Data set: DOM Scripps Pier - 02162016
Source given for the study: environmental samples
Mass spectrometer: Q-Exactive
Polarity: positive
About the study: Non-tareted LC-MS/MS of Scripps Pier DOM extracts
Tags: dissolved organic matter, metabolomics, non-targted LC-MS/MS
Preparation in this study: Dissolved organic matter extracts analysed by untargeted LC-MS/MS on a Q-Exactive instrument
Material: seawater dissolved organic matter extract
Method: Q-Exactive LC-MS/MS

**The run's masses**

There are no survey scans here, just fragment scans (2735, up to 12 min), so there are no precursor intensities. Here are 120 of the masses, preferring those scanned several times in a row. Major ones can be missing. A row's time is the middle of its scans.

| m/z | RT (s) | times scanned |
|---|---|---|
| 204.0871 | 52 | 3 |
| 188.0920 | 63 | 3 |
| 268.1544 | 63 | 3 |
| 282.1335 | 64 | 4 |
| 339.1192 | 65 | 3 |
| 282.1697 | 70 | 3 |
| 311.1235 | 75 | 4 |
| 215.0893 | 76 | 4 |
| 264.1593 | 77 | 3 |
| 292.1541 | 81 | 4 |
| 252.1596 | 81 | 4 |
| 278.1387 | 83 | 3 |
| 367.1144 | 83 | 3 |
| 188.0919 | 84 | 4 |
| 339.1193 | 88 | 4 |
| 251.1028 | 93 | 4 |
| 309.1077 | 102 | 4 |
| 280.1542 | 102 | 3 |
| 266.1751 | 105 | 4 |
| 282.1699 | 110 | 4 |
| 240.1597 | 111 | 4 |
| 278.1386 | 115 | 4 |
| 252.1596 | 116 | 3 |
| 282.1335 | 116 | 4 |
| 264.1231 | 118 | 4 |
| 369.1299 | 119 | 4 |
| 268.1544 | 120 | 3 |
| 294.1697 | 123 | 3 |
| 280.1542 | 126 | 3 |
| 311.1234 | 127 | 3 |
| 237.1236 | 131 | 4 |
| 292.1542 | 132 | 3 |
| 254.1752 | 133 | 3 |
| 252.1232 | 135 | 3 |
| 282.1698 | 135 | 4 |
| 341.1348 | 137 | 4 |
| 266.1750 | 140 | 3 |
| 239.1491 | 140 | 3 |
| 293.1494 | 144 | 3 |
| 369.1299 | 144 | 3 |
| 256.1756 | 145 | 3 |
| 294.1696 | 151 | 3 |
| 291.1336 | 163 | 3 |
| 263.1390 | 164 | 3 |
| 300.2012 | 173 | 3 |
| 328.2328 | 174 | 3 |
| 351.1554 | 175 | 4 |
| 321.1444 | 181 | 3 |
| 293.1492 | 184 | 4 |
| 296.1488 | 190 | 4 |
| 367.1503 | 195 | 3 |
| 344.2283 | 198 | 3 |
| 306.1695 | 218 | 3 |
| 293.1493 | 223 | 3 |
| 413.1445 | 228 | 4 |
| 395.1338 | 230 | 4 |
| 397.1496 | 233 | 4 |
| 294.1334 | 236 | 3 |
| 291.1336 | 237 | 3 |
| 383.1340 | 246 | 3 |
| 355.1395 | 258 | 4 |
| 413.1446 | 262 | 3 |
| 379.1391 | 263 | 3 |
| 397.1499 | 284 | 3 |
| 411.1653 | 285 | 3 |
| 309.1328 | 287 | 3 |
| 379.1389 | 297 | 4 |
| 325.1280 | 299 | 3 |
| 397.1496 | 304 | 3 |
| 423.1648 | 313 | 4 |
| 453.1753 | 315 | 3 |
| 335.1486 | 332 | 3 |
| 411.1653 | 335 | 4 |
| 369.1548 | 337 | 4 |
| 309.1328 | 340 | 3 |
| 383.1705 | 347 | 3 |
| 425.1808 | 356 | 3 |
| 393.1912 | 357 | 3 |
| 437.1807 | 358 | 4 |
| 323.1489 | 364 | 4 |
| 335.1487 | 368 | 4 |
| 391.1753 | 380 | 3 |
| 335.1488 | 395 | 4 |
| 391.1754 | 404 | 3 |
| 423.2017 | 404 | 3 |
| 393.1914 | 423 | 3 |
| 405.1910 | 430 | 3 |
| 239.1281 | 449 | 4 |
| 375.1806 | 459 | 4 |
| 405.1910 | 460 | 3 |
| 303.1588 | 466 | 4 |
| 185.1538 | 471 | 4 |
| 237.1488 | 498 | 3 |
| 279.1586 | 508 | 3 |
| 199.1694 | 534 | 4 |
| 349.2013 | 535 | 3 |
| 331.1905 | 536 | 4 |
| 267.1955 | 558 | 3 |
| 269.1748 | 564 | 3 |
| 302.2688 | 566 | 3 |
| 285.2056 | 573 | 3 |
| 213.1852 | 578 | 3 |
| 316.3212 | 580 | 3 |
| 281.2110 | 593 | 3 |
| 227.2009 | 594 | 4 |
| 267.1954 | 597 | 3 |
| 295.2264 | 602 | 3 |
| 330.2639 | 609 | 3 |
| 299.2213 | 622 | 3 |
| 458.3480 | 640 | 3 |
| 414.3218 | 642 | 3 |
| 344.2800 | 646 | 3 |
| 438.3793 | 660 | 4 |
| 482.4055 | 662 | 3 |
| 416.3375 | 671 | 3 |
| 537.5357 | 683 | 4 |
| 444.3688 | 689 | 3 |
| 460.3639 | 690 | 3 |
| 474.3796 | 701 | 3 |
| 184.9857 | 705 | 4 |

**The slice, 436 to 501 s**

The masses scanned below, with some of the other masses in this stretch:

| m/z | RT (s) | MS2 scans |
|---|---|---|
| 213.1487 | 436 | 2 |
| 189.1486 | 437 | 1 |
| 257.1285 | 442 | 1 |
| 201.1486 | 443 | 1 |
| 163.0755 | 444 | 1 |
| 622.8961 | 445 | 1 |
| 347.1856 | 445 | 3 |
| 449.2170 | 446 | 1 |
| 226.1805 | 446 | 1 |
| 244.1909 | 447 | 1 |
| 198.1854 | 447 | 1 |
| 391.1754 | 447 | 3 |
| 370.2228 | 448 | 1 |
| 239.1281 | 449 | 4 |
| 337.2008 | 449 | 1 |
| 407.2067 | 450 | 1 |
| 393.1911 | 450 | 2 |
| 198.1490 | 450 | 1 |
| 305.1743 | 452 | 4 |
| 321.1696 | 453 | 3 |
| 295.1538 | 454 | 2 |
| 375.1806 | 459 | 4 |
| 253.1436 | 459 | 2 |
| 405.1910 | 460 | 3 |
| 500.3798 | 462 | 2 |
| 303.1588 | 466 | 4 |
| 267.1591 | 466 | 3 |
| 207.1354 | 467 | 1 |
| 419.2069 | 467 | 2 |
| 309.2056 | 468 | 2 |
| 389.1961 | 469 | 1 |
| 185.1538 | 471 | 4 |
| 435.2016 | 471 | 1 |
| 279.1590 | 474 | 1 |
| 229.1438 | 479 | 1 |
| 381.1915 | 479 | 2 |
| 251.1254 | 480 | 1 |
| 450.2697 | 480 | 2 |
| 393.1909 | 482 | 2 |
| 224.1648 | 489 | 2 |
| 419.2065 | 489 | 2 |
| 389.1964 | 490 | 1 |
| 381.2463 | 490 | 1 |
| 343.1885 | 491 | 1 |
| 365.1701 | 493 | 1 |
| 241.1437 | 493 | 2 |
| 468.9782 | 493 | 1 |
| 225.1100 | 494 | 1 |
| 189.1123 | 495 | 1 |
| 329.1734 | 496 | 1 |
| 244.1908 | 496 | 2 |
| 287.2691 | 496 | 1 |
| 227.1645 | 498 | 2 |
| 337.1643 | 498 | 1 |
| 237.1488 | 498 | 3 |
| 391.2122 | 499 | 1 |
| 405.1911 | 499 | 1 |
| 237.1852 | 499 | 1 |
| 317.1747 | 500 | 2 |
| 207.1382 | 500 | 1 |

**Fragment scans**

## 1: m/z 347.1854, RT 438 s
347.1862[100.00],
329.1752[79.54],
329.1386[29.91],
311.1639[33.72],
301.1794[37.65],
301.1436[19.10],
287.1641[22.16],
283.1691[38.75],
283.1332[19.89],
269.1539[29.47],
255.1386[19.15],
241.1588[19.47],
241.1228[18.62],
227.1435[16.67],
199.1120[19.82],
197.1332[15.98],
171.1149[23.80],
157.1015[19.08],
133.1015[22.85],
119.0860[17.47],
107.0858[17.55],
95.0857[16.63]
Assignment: Ion formula C20H27O5+; adduct and structure open. Confidence 1.00.
Peak assignments: m/z 95.0857 C7H11+ | m/z 107.0858 C8H11+ | m/z 119.0860 C9H11+ | m/z 133.1015 C10H13+ | m/z 157.1015 C12H13+ | m/z 197.1332 C15H17+ | m/z 199.1120 C14H15O+ | m/z 227.1435 C16H19O+ | m/z 241.1228 C16H17O2+ | m/z 241.1588 C17H21O+ | m/z 255.1386 C17H19O2+ loss of C3H8O3 | m/z 269.1539 C18H21O2+ loss of C2H6O3 | m/z 283.1332 C18H19O3+ | m/z 283.1691 C19H23O2+ loss of CH2O2 + H2O | m/z 287.1641 C18H23O3+ loss of C2H4O2 | m/z 301.1436 C18H21O4+ loss of C2H6O | m/z 301.1794 C19H25O3+ loss of CH2O2 | m/z 311.1639 C20H23O3+ loss of 2 H2O | m/z 329.1752 C20H25O4+ loss of H2O | m/z 347.1862 precursor

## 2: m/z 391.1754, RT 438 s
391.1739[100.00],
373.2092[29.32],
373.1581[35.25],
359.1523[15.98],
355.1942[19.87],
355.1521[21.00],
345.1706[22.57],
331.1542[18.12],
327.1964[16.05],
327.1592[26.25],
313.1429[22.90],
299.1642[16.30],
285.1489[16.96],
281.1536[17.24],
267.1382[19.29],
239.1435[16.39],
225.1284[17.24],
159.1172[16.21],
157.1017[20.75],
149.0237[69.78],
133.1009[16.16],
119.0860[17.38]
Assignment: C21H27O7+; most likely C21H26O7 as [M+H]+. No structure assigned. Confidence 0.78.
Peak assignments: m/z 119.0860 C9H11+ | m/z 133.1009 C10H13+ | m/z 149.0237 C8H5O3+ | m/z 157.1017 C12H13+ | m/z 159.1172 C12H15+ | m/z 225.1284 C16H17O+ | m/z 239.1435 C17H19O+ | m/z 267.1382 C18H19O2+ | m/z 281.1536 C19H21O2+ | m/z 285.1489 C18H21O3+ | m/z 299.1642 C19H23O3+ loss of C2H4O4 | m/z 313.1429 C19H21O4+ loss of C2H6O3 | m/z 327.1592 C20H23O4+ loss of CH2O2 + H2O | m/z 331.1542 C19H23O5+ loss of C2H4O2 | m/z 345.1706 C20H25O5+ loss of CH2O2 | m/z 391.1739 precursor
Candidates for C21H26O7 [M+H]+, with the chance of each: 18% Salvinorin B, COC(=O)C1CC(O)C(=O)C2C1(C)CCC1C(=O)OC(c3ccoc3)CC12C | 82% none of these

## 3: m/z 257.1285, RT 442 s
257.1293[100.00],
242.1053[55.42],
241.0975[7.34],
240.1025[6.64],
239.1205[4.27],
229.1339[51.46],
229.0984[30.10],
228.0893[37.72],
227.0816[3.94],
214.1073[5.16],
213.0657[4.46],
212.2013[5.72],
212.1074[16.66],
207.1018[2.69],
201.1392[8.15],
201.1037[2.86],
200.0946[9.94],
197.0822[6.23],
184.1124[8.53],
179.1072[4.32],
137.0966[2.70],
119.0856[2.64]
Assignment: Ion formula C15H17N2O2+; adduct and structure open. Confidence 1.00.
Peak assignments: m/z 119.0856 C9H11+ | m/z 137.0966 C9H13O+ | m/z 179.1072 C11H15O2+ loss of C4H2N2 | m/z 184.1124 C13H14N+ loss of C2H3NO2 | m/z 200.0946 C12H12N2O+• | m/z 201.1392 C13H17N2+ loss of C2O2 | m/z 212.1074 C14H14NO+ loss of CH3NO | m/z 213.0657 C12H9N2O2+ loss of C3H8 | m/z 227.0816 C13H11N2O2+ loss of C2H6 | m/z 228.0893 C13H12N2O2+• | m/z 229.0984 C13H13N2O2+ loss of C2H4 | m/z 229.1339 C14H17N2O+ loss of CO | m/z 240.1025 C15H14NO2+ loss of NH3 | m/z 241.0975 C14H13N2O2+ loss of CH4 | m/z 242.1053 C14H14N2O2+• | m/z 257.1293 precursor

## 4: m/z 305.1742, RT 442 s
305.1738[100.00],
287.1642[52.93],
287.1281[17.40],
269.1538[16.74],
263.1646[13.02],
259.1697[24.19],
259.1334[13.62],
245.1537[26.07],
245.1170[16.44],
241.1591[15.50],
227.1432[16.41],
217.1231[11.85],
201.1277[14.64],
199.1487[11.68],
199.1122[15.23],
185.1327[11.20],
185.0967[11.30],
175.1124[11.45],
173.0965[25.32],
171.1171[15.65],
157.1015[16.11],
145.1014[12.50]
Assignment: Ion formula C18H25O4+; adduct and structure open. Confidence 1.00.
Peak assignments: m/z 145.1014 C11H13+ | m/z 157.1015 C12H13+ | m/z 171.1171 C13H15+ | m/z 173.0965 C12H13O+ | m/z 175.1124 C12H15O+ | m/z 185.0967 C13H13O+ | m/z 185.1327 C14H17+ | m/z 199.1122 C14H15O+ | m/z 199.1487 C15H19+ | m/z 201.1277 C14H17O+ | m/z 217.1231 C14H17O2+ loss of C4H8O2 | m/z 227.1432 C16H19O+ loss of C2H6O3 | m/z 241.1591 C17H21O+ loss of CH2O2 + H2O | m/z 245.1170 C15H17O3+ loss of C3H8O | m/z 245.1537 C16H21O2+ loss of C2H4O2 | m/z 259.1334 C16H19O3+ loss of C2H6O | m/z 259.1697 C17H23O2+ loss of CH2O2 | m/z 263.1646 C16H23O3+ loss of C2H2O | m/z 269.1538 C18H21O2+ loss of 2 H2O | m/z 287.1642 C18H23O3+ loss of H2O | m/z 305.1738 precursor

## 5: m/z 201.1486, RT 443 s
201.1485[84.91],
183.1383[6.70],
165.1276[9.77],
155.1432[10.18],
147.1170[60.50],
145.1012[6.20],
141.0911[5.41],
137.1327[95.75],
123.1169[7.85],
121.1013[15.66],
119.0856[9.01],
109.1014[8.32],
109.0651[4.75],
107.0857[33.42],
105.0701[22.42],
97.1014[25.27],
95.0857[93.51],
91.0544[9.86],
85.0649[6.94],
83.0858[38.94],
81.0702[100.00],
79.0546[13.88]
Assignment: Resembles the [M+H-H2O]+ spectrum of Brassylic acid (O=C(O)CCCCCCCCCCCC(=O)O, m/z 227.1642); the precursor differs by -C2H2. (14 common, 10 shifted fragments) That gives C11H21O3+. The scaffold is a hypothesis.
Peak assignments: m/z 79.0546 C6H7+ | m/z 81.0702 C6H9+ | m/z 83.0858 C6H11+ | m/z 85.0649 C5H9O+ | m/z 91.0544 C7H7+ | m/z 95.0857 C7H11+ | m/z 97.1014 C7H13+ | m/z 105.0701 C8H9+ | m/z 107.0857 C8H11+ | m/z 109.1014 C8H13+ loss of C3H8O3 | m/z 119.0856 C9H11+ | m/z 121.1013 C9H13+ | m/z 123.1169 C9H15+ loss of C2H6O3 | m/z 137.1327 C10H17+ loss of CH2O2 + H2O | m/z 147.1170 C11H15+ loss of 3 H2O | m/z 155.1432 C10H19O+ loss of CH2O2 | m/z 165.1276 C11H17O+ loss of 2 H2O | m/z 183.1383 C11H19O2+ loss of H2O | m/z 201.1485 precursor

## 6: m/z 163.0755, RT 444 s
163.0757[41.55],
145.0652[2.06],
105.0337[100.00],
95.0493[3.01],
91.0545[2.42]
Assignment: Ion formula C10H11O2+; adduct and structure open. Confidence 1.00.
Peak assignments: m/z 105.0337 C7H5O+ loss of C3H6O | m/z 163.0757 precursor

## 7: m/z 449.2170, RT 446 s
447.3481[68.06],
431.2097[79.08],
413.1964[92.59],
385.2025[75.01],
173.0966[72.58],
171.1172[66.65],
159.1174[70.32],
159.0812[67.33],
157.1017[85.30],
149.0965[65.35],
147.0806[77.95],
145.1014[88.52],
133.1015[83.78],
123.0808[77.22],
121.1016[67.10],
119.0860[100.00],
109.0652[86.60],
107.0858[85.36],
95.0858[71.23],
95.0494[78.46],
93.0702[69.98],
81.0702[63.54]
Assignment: C24H33O8+; most likely C24H32O8 as [M+H]+. No structure assigned. Confidence 0.85.
Peak assignments: m/z 81.0702 C6H9+ | m/z 93.0702 C7H9+ | m/z 95.0494 C6H7O+ | m/z 95.0858 C7H11+ | m/z 107.0858 C8H11+ | m/z 109.0652 C7H9O+ | m/z 119.0860 C9H11+ | m/z 121.1016 C9H13+ | m/z 123.0808 C8H11O+ | m/z 133.1015 C10H13+ | m/z 145.1014 C11H13+ | m/z 147.0806 C10H11O+ | m/z 149.0965 C10H13O+ | m/z 157.1017 C12H13+ | m/z 159.0812 C11H11O+ | m/z 159.1174 C12H15+ | m/z 171.1172 C13H15+ | m/z 173.0966 C12H13O+ | m/z 385.2025 C23H29O5+ loss of CH2O2 + H2O | m/z 413.1964 C24H29O6+ loss of 2 H2O

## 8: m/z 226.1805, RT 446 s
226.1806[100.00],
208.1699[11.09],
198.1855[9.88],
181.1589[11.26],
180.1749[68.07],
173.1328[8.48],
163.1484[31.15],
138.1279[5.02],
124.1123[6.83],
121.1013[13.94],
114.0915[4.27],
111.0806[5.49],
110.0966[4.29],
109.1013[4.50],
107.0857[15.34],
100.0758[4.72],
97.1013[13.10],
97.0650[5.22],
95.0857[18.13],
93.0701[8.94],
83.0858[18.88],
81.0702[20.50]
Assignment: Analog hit: Brassylic acid | O=C(O)CCCCCCCCCCCC(=O)O | [M+H-H2O]+ | delta -0.9840 | +HN -O. (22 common, 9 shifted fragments) That gives C13H24NO2+. Likely change: O replaced by NH (such as acid to amide). The scaffold is a hypothesis.
Peak assignments: m/z 81.0702 C6H9+ | m/z 83.0858 C6H11+ | m/z 93.0701 C7H9+ | m/z 95.0857 C7H11+ | m/z 97.0650 C6H9O+ | m/z 97.1013 C7H13+ | m/z 100.0758 C5H10NO+ | m/z 107.0857 C8H11+ | m/z 109.1013 C8H13+ | m/z 110.0966 C7H12N+ | m/z 111.0806 C7H11O+ | m/z 114.0915 C6H12NO+ | m/z 121.1013 C9H13+ | m/z 124.1123 C8H14N+ | m/z 138.1279 C9H16N+ loss of C4H8O2 | m/z 163.1484 C12H19+ loss of CH5NO2 | m/z 173.1328 C13H17+ loss of 2 H2O + NH3 | m/z 180.1749 C12H22N+ loss of CH2O2 | m/z 181.1589 C12H21O+ loss of CH3NO | m/z 208.1699 C13H22NO+ loss of H2O | m/z 226.1806 precursor

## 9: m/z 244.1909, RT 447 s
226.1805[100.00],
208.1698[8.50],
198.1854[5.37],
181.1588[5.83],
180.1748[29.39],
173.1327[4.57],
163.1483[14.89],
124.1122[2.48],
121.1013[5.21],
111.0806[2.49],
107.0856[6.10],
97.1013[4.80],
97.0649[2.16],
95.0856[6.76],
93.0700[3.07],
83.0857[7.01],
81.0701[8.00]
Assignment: C13H26NO3+; most likely C13H25NO3 as [M+H]+. No structure assigned. Confidence 0.99. Class: Fatty Acyls.
Peak assignments: m/z 81.0701 C6H9+ | m/z 83.0857 C6H11+ | m/z 95.0856 C7H11+ | m/z 97.1013 C7H13+ | m/z 107.0856 C8H11+ | m/z 121.1013 C9H13+ | m/z 163.1483 C12H19+ | m/z 173.1327 C13H17+ | m/z 180.1748 C12H22N+ loss of CH2O2 + H2O | m/z 181.1588 C12H21O+ loss of CH5NO2 | m/z 198.1854 C12H24NO+ loss of CH2O2 | m/z 208.1698 C13H22NO+ loss of 2 H2O | m/z 226.1805 C13H24NO2+ loss of H2O
Candidates for C13H25NO3 [M+H]+, with the chance of each: 21% 13-amino-13-oxotridecanoic acid, NC(=O)CCCCCCCCCCCC(=O)O (in silico) | 79% none of these

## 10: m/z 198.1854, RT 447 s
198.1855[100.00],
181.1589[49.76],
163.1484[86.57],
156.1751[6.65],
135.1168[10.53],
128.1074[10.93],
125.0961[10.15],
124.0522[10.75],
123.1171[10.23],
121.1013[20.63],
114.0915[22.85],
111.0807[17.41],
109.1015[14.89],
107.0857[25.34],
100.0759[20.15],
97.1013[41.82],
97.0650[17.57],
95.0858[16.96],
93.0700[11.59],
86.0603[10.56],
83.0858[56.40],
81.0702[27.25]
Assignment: Level 3: related to the [M+H-H2O]+ ion of 3-hydroxylauric acid, CCCCCCCCCC(O)CC(=O)O, with +HN -O (-0.9840 Da). (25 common, 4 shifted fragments) Ion formula C12H24NO+. Suggests O replaced by NH (such as acid to amide).
Peak assignments: m/z 81.0702 C6H9+ | m/z 83.0858 C6H11+ | m/z 86.0603 C4H8NO+ | m/z 93.0700 C7H9+ | m/z 95.0858 C7H11+ | m/z 97.0650 C6H9O+ | m/z 97.1013 C7H13+ | m/z 100.0759 C5H10NO+ loss of C7H14 | m/z 107.0857 C8H11+ | m/z 109.1015 C8H13+ loss of C4H11NO | m/z 111.0807 C7H11O+ loss of C5H13N | m/z 114.0915 C6H12NO+ loss of C6H12 | m/z 121.1013 C9H13+ | m/z 123.1171 C9H15+ loss of C3H9NO | m/z 125.0961 C8H13O+ loss of C4H11N | m/z 128.1074 C7H14NO+ loss of C5H10 | m/z 135.1168 C10H15+ | m/z 163.1484 C12H19+ loss of H2O + NH3 | m/z 181.1589 C12H21O+ loss of NH3 | m/z 198.1855 precursor

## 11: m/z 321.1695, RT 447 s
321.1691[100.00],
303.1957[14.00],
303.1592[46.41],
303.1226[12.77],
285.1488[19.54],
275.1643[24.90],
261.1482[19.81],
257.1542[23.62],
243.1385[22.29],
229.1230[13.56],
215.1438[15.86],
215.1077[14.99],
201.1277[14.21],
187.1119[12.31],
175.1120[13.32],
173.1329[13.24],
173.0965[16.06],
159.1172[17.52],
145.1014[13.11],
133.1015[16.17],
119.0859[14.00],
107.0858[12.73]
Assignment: Ion formula C18H25O5+; adduct and structure open. Confidence 1.00.
Peak assignments: m/z 107.0858 C8H11+ | m/z 119.0859 C9H11+ | m/z 133.1015 C10H13+ | m/z 145.1014 C11H13+ | m/z 159.1172 C12H15+ | m/z 173.0965 C12H13O+ | m/z 173.1329 C13H17+ | m/z 175.1120 C12H15O+ | m/z 187.1119 C13H15O+ | m/z 201.1277 C14H17O+ | m/z 215.1077 C14H15O2+ | m/z 215.1438 C15H19O+ | m/z 229.1230 C15H17O2+ loss of C3H8O3 | m/z 243.1385 C16H19O2+ loss of C2H6O3 | m/z 257.1542 C17H21O2+ loss of CH2O2 + H2O | m/z 261.1482 C16H21O3+ loss of C2H4O2 | m/z 275.1643 C17H23O3+ loss of CH2O2 | m/z 285.1488 C18H21O3+ loss of 2 H2O | m/z 303.1592 C18H23O4+ loss of H2O | m/z 321.1691 precursor

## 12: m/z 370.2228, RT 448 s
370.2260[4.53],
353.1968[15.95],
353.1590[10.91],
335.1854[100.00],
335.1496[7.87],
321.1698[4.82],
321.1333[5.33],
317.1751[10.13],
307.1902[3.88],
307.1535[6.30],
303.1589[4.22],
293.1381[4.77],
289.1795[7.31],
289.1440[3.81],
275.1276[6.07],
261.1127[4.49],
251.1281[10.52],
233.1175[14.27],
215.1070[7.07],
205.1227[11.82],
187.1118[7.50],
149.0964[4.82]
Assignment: C19H32NO6+; most likely C19H28O6 as [M+NH4]+. No structure assigned. Confidence 0.98.
Peak assignments: m/z 149.0964 C10H13O+ | m/z 187.1118 C13H15O+ | m/z 205.1227 C13H17O2+ | m/z 251.1281 C14H19O4+ | m/z 275.1276 C16H19O4+ | m/z 289.1795 C18H25O3+ | m/z 293.1381 C16H21O5+ | m/z 303.1589 C18H23O4+ | m/z 307.1535 C17H23O5+ | m/z 317.1751 C19H25O4+ loss of 2 H2O + NH3 | m/z 321.1698 C18H25O5+ | m/z 335.1854 C19H27O5+ loss of H2O + NH3 | m/z 353.1968 C19H29O6+ loss of NH3 | m/z 370.2260 precursor

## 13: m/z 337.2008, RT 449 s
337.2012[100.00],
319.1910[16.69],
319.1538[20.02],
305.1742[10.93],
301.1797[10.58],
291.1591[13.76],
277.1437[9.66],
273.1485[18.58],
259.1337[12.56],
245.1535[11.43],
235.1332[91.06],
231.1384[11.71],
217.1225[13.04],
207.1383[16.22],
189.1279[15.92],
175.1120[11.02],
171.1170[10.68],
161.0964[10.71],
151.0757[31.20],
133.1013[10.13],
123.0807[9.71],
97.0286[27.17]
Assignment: Ion formula C19H29O5+; adduct and structure open. Confidence 0.99.
Peak assignments: m/z 97.0286 C5H5O2+ | m/z 123.0807 C8H11O+ | m/z 133.1013 C10H13+ | m/z 151.0757 C9H11O2+ | m/z 161.0964 C11H13O+ | m/z 171.1170 C13H15+ | m/z 175.1120 C12H15O+ | m/z 189.1279 C13H17O+ | m/z 207.1383 C13H19O2+ | m/z 217.1225 C14H17O2+ | m/z 231.1384 C15H19O2+ | m/z 235.1332 C14H19O3+ | m/z 245.1535 C16H21O2+ loss of C3H8O3 | m/z 259.1337 C16H19O3+ | m/z 273.1485 C17H21O3+ | m/z 277.1437 C16H21O4+ loss of C3H8O | m/z 291.1591 C17H23O4+ loss of C2H6O | m/z 301.1797 C19H25O3+ loss of 2 H2O | m/z 305.1742 C18H25O4+ loss of CH4O | m/z 319.1910 C19H27O4+ loss of H2O | m/z 337.2012 precursor

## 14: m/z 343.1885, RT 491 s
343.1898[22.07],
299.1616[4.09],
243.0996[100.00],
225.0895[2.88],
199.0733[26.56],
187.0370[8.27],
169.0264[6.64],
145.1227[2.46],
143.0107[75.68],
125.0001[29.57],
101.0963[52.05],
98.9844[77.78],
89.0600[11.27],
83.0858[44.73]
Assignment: Tentatively bis(2-butoxyethyl) 2-hydroxyethyl phosphate, CCCCOCCOP(=O)(OCCO)OCCOCCCC (C14H31O7P, [M+H]+). Confidence 0.63. Class: Organic phosphoric acids and derivatives.
Peak assignments: m/z 83.0858 C6H11+ | m/z 89.0600 C4H9O2+ | m/z 98.9844 H4O4P+ | m/z 101.0963 C6H13O+ | m/z 125.0001 C2H6O4P+ | m/z 143.0107 C2H8O5P+ | m/z 169.0264 C4H10O5P+ | m/z 187.0370 C4H12O6P+ | m/z 199.0733 C6H16O5P+ | m/z 243.0996 C8H20O6P+ | m/z 299.1616 C12H28O6P+ loss of C2H4O | m/z 343.1898 precursor
Candidates for C14H31O7P [M+H]+, with the chance of each: 63% bis(2-butoxyethyl) 2-hydroxyethyl phosphate, CCCCOCCOP(=O)(OCCO)OCCOCCCC | 5% CCCCOCCOCCOP(=O)(O)OCCOCCCC (in silico) | 32% none of these

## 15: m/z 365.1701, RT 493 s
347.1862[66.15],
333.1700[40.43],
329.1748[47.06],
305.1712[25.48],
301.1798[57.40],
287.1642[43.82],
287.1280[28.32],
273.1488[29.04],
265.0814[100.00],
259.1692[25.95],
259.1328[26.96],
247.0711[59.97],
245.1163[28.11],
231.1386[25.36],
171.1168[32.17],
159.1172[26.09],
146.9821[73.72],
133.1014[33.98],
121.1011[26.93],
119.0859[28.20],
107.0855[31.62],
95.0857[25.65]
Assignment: Comes out with scan 14, and together they fit one molecule, C14H31O7P, as [M+H]+ there and [M+Na]+ here. From this scan alone: By mass alone: 171.1168 C13H15+, 159.1172 C12H15+, 133.1014 C10H13+, 121.1011 C9H13+, 119.0859 C9H11+, 107.0855 C8H11+, 95.0857 C7H11+.

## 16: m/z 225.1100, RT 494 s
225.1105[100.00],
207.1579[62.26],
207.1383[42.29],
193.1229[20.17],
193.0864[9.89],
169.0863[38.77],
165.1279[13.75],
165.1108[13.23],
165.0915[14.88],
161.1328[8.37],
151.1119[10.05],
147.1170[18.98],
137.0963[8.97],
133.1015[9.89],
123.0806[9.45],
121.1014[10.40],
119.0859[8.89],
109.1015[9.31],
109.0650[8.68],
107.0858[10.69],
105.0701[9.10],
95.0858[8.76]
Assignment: Tentative composition C10H18NaO4+.

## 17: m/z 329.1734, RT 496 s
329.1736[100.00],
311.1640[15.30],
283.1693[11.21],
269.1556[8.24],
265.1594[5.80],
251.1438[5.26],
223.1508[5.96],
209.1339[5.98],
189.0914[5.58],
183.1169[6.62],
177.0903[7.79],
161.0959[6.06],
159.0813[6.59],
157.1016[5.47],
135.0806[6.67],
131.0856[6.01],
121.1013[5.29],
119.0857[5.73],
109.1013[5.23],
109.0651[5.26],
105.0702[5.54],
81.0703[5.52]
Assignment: Tentative composition C18H26NaO4+. Another ion of the same compound would help confirm this. Confidence 0.88.
Peak assignments: m/z 81.0703 C6H9+ | m/z 105.0702 C8H9+ | m/z 109.0651 C7H9O+ | m/z 109.1013 C8H13+ | m/z 119.0857 C9H11+ | m/z 121.1013 C9H13+ | m/z 131.0856 C10H11+ | m/z 135.0806 C9H11O+ | m/z 157.1016 C12H13+ | m/z 159.0813 C11H11O+ | m/z 161.0959 C11H13O+ | m/z 177.0903 C11H13O2+ | m/z 183.1169 C14H15+ | m/z 189.0914 C12H13O2+ | m/z 251.1438 C18H19O+ | m/z 329.1736 precursor

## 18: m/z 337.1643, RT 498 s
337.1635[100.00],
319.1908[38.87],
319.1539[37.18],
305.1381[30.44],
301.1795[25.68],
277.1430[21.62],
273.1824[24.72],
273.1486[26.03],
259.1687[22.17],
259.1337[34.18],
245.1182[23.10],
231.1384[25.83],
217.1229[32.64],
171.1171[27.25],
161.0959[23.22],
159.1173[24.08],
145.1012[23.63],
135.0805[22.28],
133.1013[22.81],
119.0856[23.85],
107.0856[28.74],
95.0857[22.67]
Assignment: C18H25O6+; most likely C18H24O6 as [M+H]+. No structure assigned. Confidence 0.88.
Peak assignments: m/z 95.0857 C7H11+ | m/z 107.0856 C8H11+ | m/z 119.0856 C9H11+ | m/z 133.1013 C10H13+ | m/z 135.0805 C9H11O+ | m/z 145.1012 C11H13+ | m/z 159.1173 C12H15+ | m/z 161.0959 C11H13O+ | m/z 171.1171 C13H15+ | m/z 217.1229 C14H17O2+ | m/z 231.1384 C15H19O2+ | m/z 245.1182 C15H17O3+ loss of C3H8O3 | m/z 259.1337 C16H19O3+ loss of C2H6O3 | m/z 259.1687 C17H23O2+ loss of CH2O4 | m/z 273.1486 C17H21O3+ loss of CH2O2 + H2O | m/z 277.1430 C16H21O4+ loss of C2H4O2 | m/z 305.1381 C17H21O5+ loss of CH4O | m/z 319.1539 C18H23O5+ loss of H2O | m/z 337.1635 precursor

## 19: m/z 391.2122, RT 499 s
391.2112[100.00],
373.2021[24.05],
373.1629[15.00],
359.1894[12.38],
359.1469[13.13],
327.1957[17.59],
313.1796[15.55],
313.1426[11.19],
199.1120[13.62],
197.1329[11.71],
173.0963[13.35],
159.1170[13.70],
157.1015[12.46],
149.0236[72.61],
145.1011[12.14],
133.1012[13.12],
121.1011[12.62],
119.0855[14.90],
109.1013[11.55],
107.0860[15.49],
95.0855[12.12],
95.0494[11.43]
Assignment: Ion formula C22H31O6+; adduct and structure open. A better scan would help confirm this. Confidence 0.98.
Peak assignments: m/z 95.0494 C6H7O+ | m/z 95.0855 C7H11+ | m/z 107.0860 C8H11+ | m/z 109.1013 C8H13+ | m/z 119.0855 C9H11+ | m/z 121.1011 C9H13+ | m/z 133.1012 C10H13+ | m/z 145.1011 C11H13+ | m/z 149.0236 C8H5O3+ | m/z 157.1015 C12H13+ | m/z 159.1170 C12H15+ | m/z 173.0963 C12H13O+ | m/z 197.1329 C15H17+ | m/z 199.1120 C14H15O+ | m/z 313.1426 C19H21O4+ | m/z 313.1796 C20H25O3+ loss of C2H6O3 | m/z 327.1957 C21H27O3+ loss of CH2O2 + H2O | m/z 373.2021 C22H29O5+ loss of H2O | m/z 391.2112 precursor

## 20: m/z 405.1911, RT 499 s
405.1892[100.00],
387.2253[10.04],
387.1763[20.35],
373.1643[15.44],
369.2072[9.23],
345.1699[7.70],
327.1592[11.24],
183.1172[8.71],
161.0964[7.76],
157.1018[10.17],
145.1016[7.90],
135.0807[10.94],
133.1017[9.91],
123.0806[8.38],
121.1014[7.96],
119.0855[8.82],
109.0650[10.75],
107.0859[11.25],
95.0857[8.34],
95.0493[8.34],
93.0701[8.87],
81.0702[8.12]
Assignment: C22H29O7+; most likely C22H28O7 as [M+H]+. No structure assigned. Confidence 0.83. Class: Prenol lipids.
Peak assignments: m/z 81.0702 C6H9+ | m/z 93.0701 C7H9+ | m/z 95.0493 C6H7O+ | m/z 95.0857 C7H11+ | m/z 107.0859 C8H11+ | m/z 109.0650 C7H9O+ | m/z 119.0855 C9H11+ | m/z 121.1014 C9H13+ | m/z 123.0806 C8H11O+ | m/z 133.1017 C10H13+ | m/z 135.0807 C9H11O+ | m/z 145.1016 C11H13+ | m/z 157.1018 C12H13+ | m/z 161.0964 C11H13O+ | m/z 183.1172 C14H15+ | m/z 327.1592 C20H23O4+ loss of C2H6O3 | m/z 345.1699 C20H25O5+ loss of C2H4O2 | m/z 373.1643 C21H25O6+ loss of CH4O | m/z 405.1892 precursor

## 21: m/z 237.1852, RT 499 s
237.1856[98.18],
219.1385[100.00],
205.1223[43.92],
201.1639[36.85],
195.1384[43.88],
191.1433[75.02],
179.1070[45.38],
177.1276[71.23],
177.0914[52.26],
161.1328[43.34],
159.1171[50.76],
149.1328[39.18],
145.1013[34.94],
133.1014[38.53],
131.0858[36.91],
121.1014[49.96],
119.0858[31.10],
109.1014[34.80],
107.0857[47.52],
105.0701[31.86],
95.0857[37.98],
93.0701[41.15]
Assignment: C15H25O2+; most likely C15H24O2 as [M+H]+. No structure assigned. Confidence 0.75.
Peak assignments: m/z 93.0701 C7H9+ | m/z 95.0857 C7H11+ | m/z 105.0701 C8H9+ | m/z 107.0857 C8H11+ | m/z 109.1014 C8H13+ | m/z 119.0858 C9H11+ | m/z 121.1014 C9H13+ | m/z 133.1014 C10H13+ | m/z 149.1328 C11H17+ loss of C4H8O2 | m/z 159.1171 C12H15+ | m/z 161.1328 C12H17+ loss of C3H8O2 | m/z 177.1276 C12H17O+ loss of C3H8O | m/z 179.1070 C11H15O2+ loss of C4H10 | m/z 191.1433 C13H19O+ loss of C2H6O | m/z 195.1384 C12H19O2+ loss of C3H6 | m/z 201.1639 C15H21+ loss of 2 H2O | m/z 237.1856 precursor

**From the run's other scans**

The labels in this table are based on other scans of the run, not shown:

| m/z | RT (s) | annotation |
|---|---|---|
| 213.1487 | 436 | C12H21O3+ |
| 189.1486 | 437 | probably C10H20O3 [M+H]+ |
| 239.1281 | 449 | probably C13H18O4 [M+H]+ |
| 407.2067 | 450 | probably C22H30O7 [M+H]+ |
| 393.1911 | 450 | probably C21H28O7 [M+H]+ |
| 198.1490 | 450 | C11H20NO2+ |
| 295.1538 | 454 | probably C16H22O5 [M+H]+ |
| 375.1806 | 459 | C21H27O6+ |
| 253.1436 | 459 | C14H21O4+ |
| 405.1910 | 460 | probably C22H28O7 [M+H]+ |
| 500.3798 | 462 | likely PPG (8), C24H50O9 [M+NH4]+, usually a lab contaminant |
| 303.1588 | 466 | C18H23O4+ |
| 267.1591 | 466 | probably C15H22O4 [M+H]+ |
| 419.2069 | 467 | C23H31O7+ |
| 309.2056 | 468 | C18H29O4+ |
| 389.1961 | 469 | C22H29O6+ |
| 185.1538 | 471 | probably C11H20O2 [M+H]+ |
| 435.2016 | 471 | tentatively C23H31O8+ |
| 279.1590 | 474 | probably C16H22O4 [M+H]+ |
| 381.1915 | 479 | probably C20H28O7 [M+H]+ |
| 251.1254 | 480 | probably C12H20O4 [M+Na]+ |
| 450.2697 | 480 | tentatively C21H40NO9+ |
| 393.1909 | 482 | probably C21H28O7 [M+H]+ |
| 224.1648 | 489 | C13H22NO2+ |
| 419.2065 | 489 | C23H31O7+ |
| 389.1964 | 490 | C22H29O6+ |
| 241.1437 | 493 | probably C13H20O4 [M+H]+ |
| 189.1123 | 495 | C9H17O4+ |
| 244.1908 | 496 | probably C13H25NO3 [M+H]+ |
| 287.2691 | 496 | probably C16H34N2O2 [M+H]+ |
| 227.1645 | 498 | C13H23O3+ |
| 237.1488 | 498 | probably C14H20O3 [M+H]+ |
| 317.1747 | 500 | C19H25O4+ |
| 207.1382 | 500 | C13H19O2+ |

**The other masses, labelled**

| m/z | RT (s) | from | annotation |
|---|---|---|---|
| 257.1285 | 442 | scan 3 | C15H17N2O2+ |
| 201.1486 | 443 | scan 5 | C11H21O3+ |
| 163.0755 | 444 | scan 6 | C10H11O2+ |
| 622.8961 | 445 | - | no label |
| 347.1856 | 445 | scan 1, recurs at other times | C20H27O5+ (perhaps background, or a peak's tail) |
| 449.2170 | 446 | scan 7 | probably C24H32O8 [M+H]+ |
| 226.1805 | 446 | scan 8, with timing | probably [M+H-H2O]+ of the molecule that gives 244.1909 (C13H25NO3) |
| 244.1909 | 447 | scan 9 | probably C13H25NO3 [M+H]+ |
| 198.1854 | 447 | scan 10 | C12H24NO+ |
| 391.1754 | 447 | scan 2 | probably C21H26O7 [M+H]+ |
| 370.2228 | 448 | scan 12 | probably C19H28O6 [M+NH4]+ |
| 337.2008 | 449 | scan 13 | C19H29O5+ |
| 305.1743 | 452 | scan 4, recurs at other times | C18H25O4+ (perhaps background, or a peak's tail) |
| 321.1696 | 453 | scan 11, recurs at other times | C18H25O5+ (perhaps background, or a peak's tail) |
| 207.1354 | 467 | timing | probably [M+Na]+ of the molecule that gives 185.1538 (C11H20O2) |
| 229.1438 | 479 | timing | probably [M+H]+ of the molecule that gives 251.1254 (C12H20O4) |
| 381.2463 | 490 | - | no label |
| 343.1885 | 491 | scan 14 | tentatively bis(2-butoxyethyl) 2-hydroxyethyl phosphate, C14H31O7P [M+H]+, usually a lab contaminant |
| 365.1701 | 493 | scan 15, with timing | probably [M+Na]+ of the molecule that gives 343.1885 (tentatively bis(2-butoxyethyl) 2-hydroxyethyl phosphate), usually a lab contaminant |
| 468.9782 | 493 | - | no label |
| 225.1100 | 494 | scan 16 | tentatively C10H18NaO4+ |
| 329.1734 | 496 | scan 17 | tentatively C18H26NaO4+ |
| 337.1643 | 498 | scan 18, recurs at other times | probably C18H24O6 [M+H]+ (perhaps background, or a peak's tail) |
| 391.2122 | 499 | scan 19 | probably C22H31O6+ |
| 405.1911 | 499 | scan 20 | probably C22H28O7 [M+H]+ |
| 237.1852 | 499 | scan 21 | probably C15H24O2 [M+H]+ |

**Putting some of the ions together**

- At 447 s, 2 masses probably come from one molecule, C13H25NO3: 244.1909 [M+H]+ and 226.1805 [M+H-H2O]+.
- At 471 s, 2 masses probably come from one molecule, C11H20O2: 185.1538 [M+H]+ and 207.1354 [M+Na]+.
- At 480 s, 2 masses probably come from one molecule, C12H20O4: 251.1254 [M+Na]+ and 229.1438 [M+H]+.
- At 491 s, 2 masses probably come from one molecule, tentatively bis(2-butoxyethyl) 2-hydroxyethyl phosphate (C14H31O7P), usually a lab contaminant: 343.1885 [M+H]+ and 365.1701 [M+Na]+.